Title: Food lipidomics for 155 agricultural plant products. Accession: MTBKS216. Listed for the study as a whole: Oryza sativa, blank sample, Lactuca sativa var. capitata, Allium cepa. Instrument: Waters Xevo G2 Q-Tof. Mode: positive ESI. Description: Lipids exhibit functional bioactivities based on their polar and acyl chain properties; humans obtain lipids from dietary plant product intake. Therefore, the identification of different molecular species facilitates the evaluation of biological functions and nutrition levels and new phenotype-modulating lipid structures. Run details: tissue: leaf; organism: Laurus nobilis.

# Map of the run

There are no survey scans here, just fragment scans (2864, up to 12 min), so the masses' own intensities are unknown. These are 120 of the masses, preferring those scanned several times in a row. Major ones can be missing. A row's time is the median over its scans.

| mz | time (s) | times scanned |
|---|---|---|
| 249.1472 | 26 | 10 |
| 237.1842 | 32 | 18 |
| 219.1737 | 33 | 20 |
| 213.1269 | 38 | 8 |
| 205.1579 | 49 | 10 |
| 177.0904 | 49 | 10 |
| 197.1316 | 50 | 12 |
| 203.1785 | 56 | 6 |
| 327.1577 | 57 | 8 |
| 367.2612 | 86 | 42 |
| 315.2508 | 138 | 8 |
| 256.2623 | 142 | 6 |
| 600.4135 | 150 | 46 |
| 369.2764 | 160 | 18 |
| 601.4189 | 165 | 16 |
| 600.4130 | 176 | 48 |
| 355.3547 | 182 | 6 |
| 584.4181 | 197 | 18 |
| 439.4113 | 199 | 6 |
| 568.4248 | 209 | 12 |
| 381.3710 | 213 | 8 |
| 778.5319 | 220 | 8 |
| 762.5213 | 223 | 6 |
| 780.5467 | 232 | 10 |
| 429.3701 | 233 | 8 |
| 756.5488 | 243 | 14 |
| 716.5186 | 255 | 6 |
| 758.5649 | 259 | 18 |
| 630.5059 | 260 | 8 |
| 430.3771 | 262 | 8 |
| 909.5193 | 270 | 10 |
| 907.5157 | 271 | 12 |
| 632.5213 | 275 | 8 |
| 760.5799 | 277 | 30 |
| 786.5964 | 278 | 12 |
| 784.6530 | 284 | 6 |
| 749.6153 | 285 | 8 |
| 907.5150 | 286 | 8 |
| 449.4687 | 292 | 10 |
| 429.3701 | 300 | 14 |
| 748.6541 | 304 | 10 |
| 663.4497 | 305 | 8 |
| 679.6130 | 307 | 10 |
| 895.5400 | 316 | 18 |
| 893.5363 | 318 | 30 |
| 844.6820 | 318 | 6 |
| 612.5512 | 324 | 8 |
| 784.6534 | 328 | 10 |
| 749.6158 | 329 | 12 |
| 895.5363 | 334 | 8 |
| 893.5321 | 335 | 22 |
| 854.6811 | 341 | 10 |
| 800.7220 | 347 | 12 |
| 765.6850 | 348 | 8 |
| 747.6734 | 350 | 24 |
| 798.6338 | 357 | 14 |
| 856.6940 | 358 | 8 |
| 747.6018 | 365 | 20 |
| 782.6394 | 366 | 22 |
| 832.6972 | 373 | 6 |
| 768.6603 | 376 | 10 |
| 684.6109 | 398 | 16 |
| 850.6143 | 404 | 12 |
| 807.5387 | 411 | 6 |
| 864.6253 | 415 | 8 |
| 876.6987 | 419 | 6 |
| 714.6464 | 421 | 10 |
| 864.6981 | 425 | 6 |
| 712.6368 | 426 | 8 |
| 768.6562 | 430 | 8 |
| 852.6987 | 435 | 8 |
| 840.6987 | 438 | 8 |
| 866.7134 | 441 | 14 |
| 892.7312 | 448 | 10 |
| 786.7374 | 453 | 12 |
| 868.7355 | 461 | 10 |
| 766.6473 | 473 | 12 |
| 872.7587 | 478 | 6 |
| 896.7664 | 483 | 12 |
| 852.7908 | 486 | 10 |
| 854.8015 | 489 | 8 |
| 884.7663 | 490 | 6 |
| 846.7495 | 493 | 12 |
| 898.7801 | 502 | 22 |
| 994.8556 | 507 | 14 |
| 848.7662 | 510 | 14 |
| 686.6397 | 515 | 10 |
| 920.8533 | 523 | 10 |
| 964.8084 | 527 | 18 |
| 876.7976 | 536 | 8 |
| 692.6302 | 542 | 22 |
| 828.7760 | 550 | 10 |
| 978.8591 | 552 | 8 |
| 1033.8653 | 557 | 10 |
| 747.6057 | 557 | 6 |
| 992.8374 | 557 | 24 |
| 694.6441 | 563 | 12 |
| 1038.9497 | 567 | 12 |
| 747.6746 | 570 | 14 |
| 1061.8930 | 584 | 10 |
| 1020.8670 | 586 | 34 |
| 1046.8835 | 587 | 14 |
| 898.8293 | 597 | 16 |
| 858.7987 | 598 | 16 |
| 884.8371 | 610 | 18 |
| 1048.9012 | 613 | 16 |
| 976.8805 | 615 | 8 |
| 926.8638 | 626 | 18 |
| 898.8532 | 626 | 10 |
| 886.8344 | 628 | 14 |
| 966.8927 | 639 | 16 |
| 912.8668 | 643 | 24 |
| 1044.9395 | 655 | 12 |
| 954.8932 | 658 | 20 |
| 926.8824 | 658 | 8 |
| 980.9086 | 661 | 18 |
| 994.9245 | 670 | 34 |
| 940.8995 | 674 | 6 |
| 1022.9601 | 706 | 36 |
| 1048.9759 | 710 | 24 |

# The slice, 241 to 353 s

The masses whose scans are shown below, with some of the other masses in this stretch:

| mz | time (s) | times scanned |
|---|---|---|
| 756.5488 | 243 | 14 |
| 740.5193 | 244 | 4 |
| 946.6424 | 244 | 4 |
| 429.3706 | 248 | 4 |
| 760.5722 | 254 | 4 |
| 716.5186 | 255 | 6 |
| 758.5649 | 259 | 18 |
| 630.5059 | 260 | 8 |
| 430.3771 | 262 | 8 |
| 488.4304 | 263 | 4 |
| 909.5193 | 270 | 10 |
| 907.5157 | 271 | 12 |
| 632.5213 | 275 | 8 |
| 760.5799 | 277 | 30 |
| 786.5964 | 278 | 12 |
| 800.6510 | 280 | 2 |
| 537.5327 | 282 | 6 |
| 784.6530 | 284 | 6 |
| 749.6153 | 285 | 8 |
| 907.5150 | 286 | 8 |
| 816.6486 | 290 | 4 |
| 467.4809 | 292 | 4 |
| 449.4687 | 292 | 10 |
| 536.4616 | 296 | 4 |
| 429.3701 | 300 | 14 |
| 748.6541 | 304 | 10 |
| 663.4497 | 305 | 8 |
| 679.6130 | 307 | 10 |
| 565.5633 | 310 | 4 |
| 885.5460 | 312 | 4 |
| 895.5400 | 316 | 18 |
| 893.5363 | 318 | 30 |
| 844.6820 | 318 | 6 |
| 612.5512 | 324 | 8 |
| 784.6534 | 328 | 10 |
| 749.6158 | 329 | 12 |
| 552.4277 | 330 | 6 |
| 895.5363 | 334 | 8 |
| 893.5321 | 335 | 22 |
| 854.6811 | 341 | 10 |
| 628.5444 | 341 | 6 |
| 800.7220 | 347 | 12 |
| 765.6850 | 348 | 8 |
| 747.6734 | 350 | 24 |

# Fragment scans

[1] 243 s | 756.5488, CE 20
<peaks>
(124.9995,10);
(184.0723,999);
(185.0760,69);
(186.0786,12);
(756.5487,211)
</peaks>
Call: C42H79NO8P+; most likely C42H78NO8P as [M+H]+. No structure assigned. Class: Glycerophospholipids.
Annotated peaks: 756.5487 C42H79NO8P+ precursor; 184.0723 C5H15NO4P+

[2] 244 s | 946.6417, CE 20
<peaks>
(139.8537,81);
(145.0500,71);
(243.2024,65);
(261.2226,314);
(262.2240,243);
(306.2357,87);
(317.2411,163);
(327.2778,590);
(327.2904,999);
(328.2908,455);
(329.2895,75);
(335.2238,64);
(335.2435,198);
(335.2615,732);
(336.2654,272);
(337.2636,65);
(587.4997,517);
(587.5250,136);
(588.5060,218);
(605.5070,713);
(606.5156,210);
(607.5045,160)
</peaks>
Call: Level 4: C50H92NO15+.
Annotated peaks: 587.5250 C35H71O6+; 587.4997 C38H67O4+; 335.2615 C24H33N+•; 335.2435 C17H35O6+; 327.2904 C20H39O3+; 261.2226 C18H29O+; 145.0500 C6H9O4+

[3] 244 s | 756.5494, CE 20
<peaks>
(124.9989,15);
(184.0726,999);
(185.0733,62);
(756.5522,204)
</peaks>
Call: C42H79NO8P+; most likely C42H78NO8P as [M+H]+. No structure assigned.
Annotated peaks: 756.5522 C42H79NO8P+ precursor; 184.0726 C5H15NO4P+

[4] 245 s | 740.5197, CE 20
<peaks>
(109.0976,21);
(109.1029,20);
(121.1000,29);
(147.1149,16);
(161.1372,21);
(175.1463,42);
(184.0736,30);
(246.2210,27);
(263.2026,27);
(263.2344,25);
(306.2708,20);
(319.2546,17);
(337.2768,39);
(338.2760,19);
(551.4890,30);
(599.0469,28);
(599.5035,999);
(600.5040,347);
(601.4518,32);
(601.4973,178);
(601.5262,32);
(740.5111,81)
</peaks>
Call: Level 3: PE 36:4 | C41H74NO8P | [M+H]+. Only the total of carbons and double bonds is known.
Annotated peaks: 601.4973 C35H70O5P+; 599.5035 C39H67O4+

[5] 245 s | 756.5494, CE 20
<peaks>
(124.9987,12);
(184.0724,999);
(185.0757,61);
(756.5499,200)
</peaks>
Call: C42H79NO8P+; most likely C42H78NO8P as [M+H]+. No structure assigned. Class: Glycerophospholipids.
Annotated peaks: 756.5499 C42H79NO8P+ precursor; 184.0724 C5H15NO4P+

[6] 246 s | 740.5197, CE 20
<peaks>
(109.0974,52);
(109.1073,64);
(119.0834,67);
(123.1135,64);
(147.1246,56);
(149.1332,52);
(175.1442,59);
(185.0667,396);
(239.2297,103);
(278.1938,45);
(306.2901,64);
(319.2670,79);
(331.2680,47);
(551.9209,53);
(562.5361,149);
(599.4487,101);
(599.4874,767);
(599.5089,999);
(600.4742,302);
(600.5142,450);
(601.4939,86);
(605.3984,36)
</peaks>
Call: phosphatidylethanolamine; PE 36:4; C41H74NO8P; [M+H]+. Only the total of carbons and double bonds is known.
Annotated peaks: 601.4939 C35H70O5P+; 600.4742 C34H67NO5P+

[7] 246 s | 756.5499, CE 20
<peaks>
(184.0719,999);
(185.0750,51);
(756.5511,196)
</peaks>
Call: Ion formula C42H79NO8P+; adduct and structure open. Class: Glycerophospholipids.
Annotated peaks: 756.5511 C42H79NO8P+ precursor

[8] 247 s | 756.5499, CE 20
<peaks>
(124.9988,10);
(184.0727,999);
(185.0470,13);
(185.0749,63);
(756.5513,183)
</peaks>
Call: C42H79NO8P+; most likely C42H78NO8P as [M+H]+. No structure assigned. Class: Glycerophospholipids.
Annotated peaks: 756.5513 C42H79NO8P+ precursor; 184.0727 C5H15NO4P+

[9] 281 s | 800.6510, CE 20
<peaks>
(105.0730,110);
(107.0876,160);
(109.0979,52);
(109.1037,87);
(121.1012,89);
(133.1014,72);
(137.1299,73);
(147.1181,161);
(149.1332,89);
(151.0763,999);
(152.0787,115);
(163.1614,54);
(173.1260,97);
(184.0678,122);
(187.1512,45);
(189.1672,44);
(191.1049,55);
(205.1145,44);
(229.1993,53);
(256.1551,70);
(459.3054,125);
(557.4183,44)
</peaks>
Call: Not annotated.

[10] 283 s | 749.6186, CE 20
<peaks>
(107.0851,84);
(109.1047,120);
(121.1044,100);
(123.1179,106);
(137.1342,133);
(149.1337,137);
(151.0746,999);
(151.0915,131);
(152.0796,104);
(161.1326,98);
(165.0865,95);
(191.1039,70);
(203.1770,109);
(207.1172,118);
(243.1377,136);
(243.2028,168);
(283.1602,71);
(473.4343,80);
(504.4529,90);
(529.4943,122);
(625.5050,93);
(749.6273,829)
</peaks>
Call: Best ion formula, uncertain: C53H81O2+.
Annotated peaks: 749.6273 C53H81O2+ precursor; 529.4943 C36H65O2+; 473.4343 C32H57O2+; 243.1377 C16H19O2+; 207.1172 C16H15+; 161.1326 C12H17+; 151.0746 C9H11O2+; 107.0851 C8H11+

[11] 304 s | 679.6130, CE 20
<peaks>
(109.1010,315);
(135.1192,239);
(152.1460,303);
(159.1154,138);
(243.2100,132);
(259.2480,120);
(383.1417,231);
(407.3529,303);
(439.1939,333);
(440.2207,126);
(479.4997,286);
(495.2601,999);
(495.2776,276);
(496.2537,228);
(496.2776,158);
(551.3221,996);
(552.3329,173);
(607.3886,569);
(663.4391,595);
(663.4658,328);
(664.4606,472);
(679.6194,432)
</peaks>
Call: By mass alone: 109.1010 C8H13+.

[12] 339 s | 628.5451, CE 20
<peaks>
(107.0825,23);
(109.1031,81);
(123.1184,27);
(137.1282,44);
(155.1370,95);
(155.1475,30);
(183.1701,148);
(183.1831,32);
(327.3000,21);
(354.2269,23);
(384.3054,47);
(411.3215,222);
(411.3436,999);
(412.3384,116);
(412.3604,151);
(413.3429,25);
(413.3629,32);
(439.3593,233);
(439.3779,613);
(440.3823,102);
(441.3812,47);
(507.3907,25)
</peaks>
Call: Level 3: TG 34:0 | C37H70O6 | [M+NH4]+.
Annotated peaks: 439.3779 C27H51O4+

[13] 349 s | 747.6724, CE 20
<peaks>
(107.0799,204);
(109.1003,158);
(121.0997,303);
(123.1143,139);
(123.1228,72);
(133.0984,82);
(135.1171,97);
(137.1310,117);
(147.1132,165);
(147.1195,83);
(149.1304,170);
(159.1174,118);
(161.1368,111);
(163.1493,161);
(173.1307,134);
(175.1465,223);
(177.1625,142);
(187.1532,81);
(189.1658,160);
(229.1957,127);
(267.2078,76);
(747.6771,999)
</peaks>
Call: By mass alone: 163.1493 C12H19+, 159.1174 C12H15+.

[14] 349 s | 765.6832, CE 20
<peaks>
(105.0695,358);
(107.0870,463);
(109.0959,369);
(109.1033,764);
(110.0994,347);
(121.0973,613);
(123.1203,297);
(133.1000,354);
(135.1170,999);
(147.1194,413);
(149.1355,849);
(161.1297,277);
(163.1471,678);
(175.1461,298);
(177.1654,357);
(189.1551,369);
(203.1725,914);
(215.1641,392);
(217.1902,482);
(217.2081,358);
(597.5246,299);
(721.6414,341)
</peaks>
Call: By mass alone: 105.0695 C8H9+.

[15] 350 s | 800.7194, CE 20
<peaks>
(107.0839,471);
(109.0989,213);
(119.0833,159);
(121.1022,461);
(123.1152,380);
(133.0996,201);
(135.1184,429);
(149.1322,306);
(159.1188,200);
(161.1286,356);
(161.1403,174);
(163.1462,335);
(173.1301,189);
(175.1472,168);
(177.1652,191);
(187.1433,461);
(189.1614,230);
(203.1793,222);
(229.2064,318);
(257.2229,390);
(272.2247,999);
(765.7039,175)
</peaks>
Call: Best ion formula, uncertain: C55H94NO2+. This scan alone may not settle the call. Much of the strong signal is not assigned to this ion.

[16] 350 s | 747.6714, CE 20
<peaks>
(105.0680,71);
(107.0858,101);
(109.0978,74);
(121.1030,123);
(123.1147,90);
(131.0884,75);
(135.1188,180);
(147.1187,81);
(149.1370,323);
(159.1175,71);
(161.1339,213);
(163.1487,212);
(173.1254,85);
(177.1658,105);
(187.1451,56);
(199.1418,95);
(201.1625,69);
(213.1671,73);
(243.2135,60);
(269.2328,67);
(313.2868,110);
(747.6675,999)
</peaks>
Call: By mass alone: 163.1487 C12H19+, 159.1175 C12H15+, 107.0858 C8H11+.

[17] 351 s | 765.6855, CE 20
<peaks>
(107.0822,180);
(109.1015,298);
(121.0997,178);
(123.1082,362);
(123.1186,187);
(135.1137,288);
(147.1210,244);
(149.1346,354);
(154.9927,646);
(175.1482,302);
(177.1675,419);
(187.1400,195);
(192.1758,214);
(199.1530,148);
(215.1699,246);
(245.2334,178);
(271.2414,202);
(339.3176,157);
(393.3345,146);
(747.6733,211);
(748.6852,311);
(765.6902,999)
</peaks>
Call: By mass alone: 109.1015 C8H13+.

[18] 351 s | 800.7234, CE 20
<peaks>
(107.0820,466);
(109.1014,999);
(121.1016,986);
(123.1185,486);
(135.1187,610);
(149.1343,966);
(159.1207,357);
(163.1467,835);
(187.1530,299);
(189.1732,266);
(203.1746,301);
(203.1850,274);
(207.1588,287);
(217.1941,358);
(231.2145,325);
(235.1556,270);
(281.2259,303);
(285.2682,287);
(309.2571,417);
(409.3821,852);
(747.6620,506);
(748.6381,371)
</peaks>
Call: Best ion formula, uncertain: C55H94NO2+. Much of the strong signal is not assigned to this ion.

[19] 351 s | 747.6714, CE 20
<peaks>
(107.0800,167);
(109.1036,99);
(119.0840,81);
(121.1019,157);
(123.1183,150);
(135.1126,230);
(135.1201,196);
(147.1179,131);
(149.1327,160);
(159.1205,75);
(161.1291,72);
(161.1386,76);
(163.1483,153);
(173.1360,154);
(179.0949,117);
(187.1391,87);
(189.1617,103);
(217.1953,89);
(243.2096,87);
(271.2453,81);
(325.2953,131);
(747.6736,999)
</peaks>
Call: By mass alone: 163.1483 C12H19+, 161.1386 C6H17N4O+, 147.1179 C11H15+.

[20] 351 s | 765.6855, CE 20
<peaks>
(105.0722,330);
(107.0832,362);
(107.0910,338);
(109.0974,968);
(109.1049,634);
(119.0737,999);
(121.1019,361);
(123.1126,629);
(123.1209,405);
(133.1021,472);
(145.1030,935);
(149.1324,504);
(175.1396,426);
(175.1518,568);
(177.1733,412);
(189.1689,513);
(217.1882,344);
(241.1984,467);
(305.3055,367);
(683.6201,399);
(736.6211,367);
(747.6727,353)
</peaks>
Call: No annotation.

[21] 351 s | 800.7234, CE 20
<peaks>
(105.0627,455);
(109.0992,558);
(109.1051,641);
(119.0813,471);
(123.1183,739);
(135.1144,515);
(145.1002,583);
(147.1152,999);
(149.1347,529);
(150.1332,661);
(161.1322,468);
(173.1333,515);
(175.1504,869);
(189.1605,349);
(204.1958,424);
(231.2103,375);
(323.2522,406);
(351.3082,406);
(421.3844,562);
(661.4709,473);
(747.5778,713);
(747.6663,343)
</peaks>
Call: Best ion formula, uncertain: C55H94NO2+. This scan alone may not settle the call. Much of the strong signal is not assigned to this ion.

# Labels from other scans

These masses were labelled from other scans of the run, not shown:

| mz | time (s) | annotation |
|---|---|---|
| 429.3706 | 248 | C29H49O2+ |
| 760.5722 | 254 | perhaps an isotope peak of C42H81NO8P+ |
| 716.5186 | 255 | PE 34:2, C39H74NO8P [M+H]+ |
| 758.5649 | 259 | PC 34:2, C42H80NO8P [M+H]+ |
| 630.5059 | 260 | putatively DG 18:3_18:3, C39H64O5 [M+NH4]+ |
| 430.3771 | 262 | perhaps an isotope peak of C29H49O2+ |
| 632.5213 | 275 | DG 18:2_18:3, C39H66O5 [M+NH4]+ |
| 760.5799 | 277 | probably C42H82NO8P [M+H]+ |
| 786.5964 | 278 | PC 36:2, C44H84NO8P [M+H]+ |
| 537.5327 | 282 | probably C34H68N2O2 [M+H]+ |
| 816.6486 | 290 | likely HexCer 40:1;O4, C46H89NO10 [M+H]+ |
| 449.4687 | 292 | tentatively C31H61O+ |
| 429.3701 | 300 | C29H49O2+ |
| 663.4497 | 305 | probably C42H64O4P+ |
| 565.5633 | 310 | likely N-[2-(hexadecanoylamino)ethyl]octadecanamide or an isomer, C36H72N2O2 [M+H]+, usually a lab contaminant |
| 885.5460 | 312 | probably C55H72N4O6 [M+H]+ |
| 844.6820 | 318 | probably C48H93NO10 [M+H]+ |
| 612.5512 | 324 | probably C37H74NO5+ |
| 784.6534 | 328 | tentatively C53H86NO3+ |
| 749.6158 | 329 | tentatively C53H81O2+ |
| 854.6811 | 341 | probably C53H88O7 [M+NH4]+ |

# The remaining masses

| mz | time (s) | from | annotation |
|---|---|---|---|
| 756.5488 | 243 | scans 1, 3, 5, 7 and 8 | probably C42H78NO8P [M+H]+ |
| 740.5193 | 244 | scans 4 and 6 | PE 36:4, C41H74NO8P [M+H]+ |
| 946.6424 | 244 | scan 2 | C50H92NO15+ |
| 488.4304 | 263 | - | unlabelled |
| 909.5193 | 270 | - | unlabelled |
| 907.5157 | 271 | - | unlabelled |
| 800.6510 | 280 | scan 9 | unlabelled |
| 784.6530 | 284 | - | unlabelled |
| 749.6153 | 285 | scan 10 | tentatively C53H81O2+ |
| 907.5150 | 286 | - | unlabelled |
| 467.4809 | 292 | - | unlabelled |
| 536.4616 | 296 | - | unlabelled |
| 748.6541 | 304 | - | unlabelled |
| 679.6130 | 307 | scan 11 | unlabelled |
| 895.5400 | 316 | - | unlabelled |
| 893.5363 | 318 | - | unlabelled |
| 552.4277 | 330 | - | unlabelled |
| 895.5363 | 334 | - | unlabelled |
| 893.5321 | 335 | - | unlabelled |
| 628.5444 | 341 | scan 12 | TG 34:0, C37H70O6 [M+NH4]+ |
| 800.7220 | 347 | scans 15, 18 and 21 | tentatively C55H94NO2+ (the spectrum may be mixed) |
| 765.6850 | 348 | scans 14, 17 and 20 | unlabelled |
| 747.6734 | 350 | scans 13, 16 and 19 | unlabelled |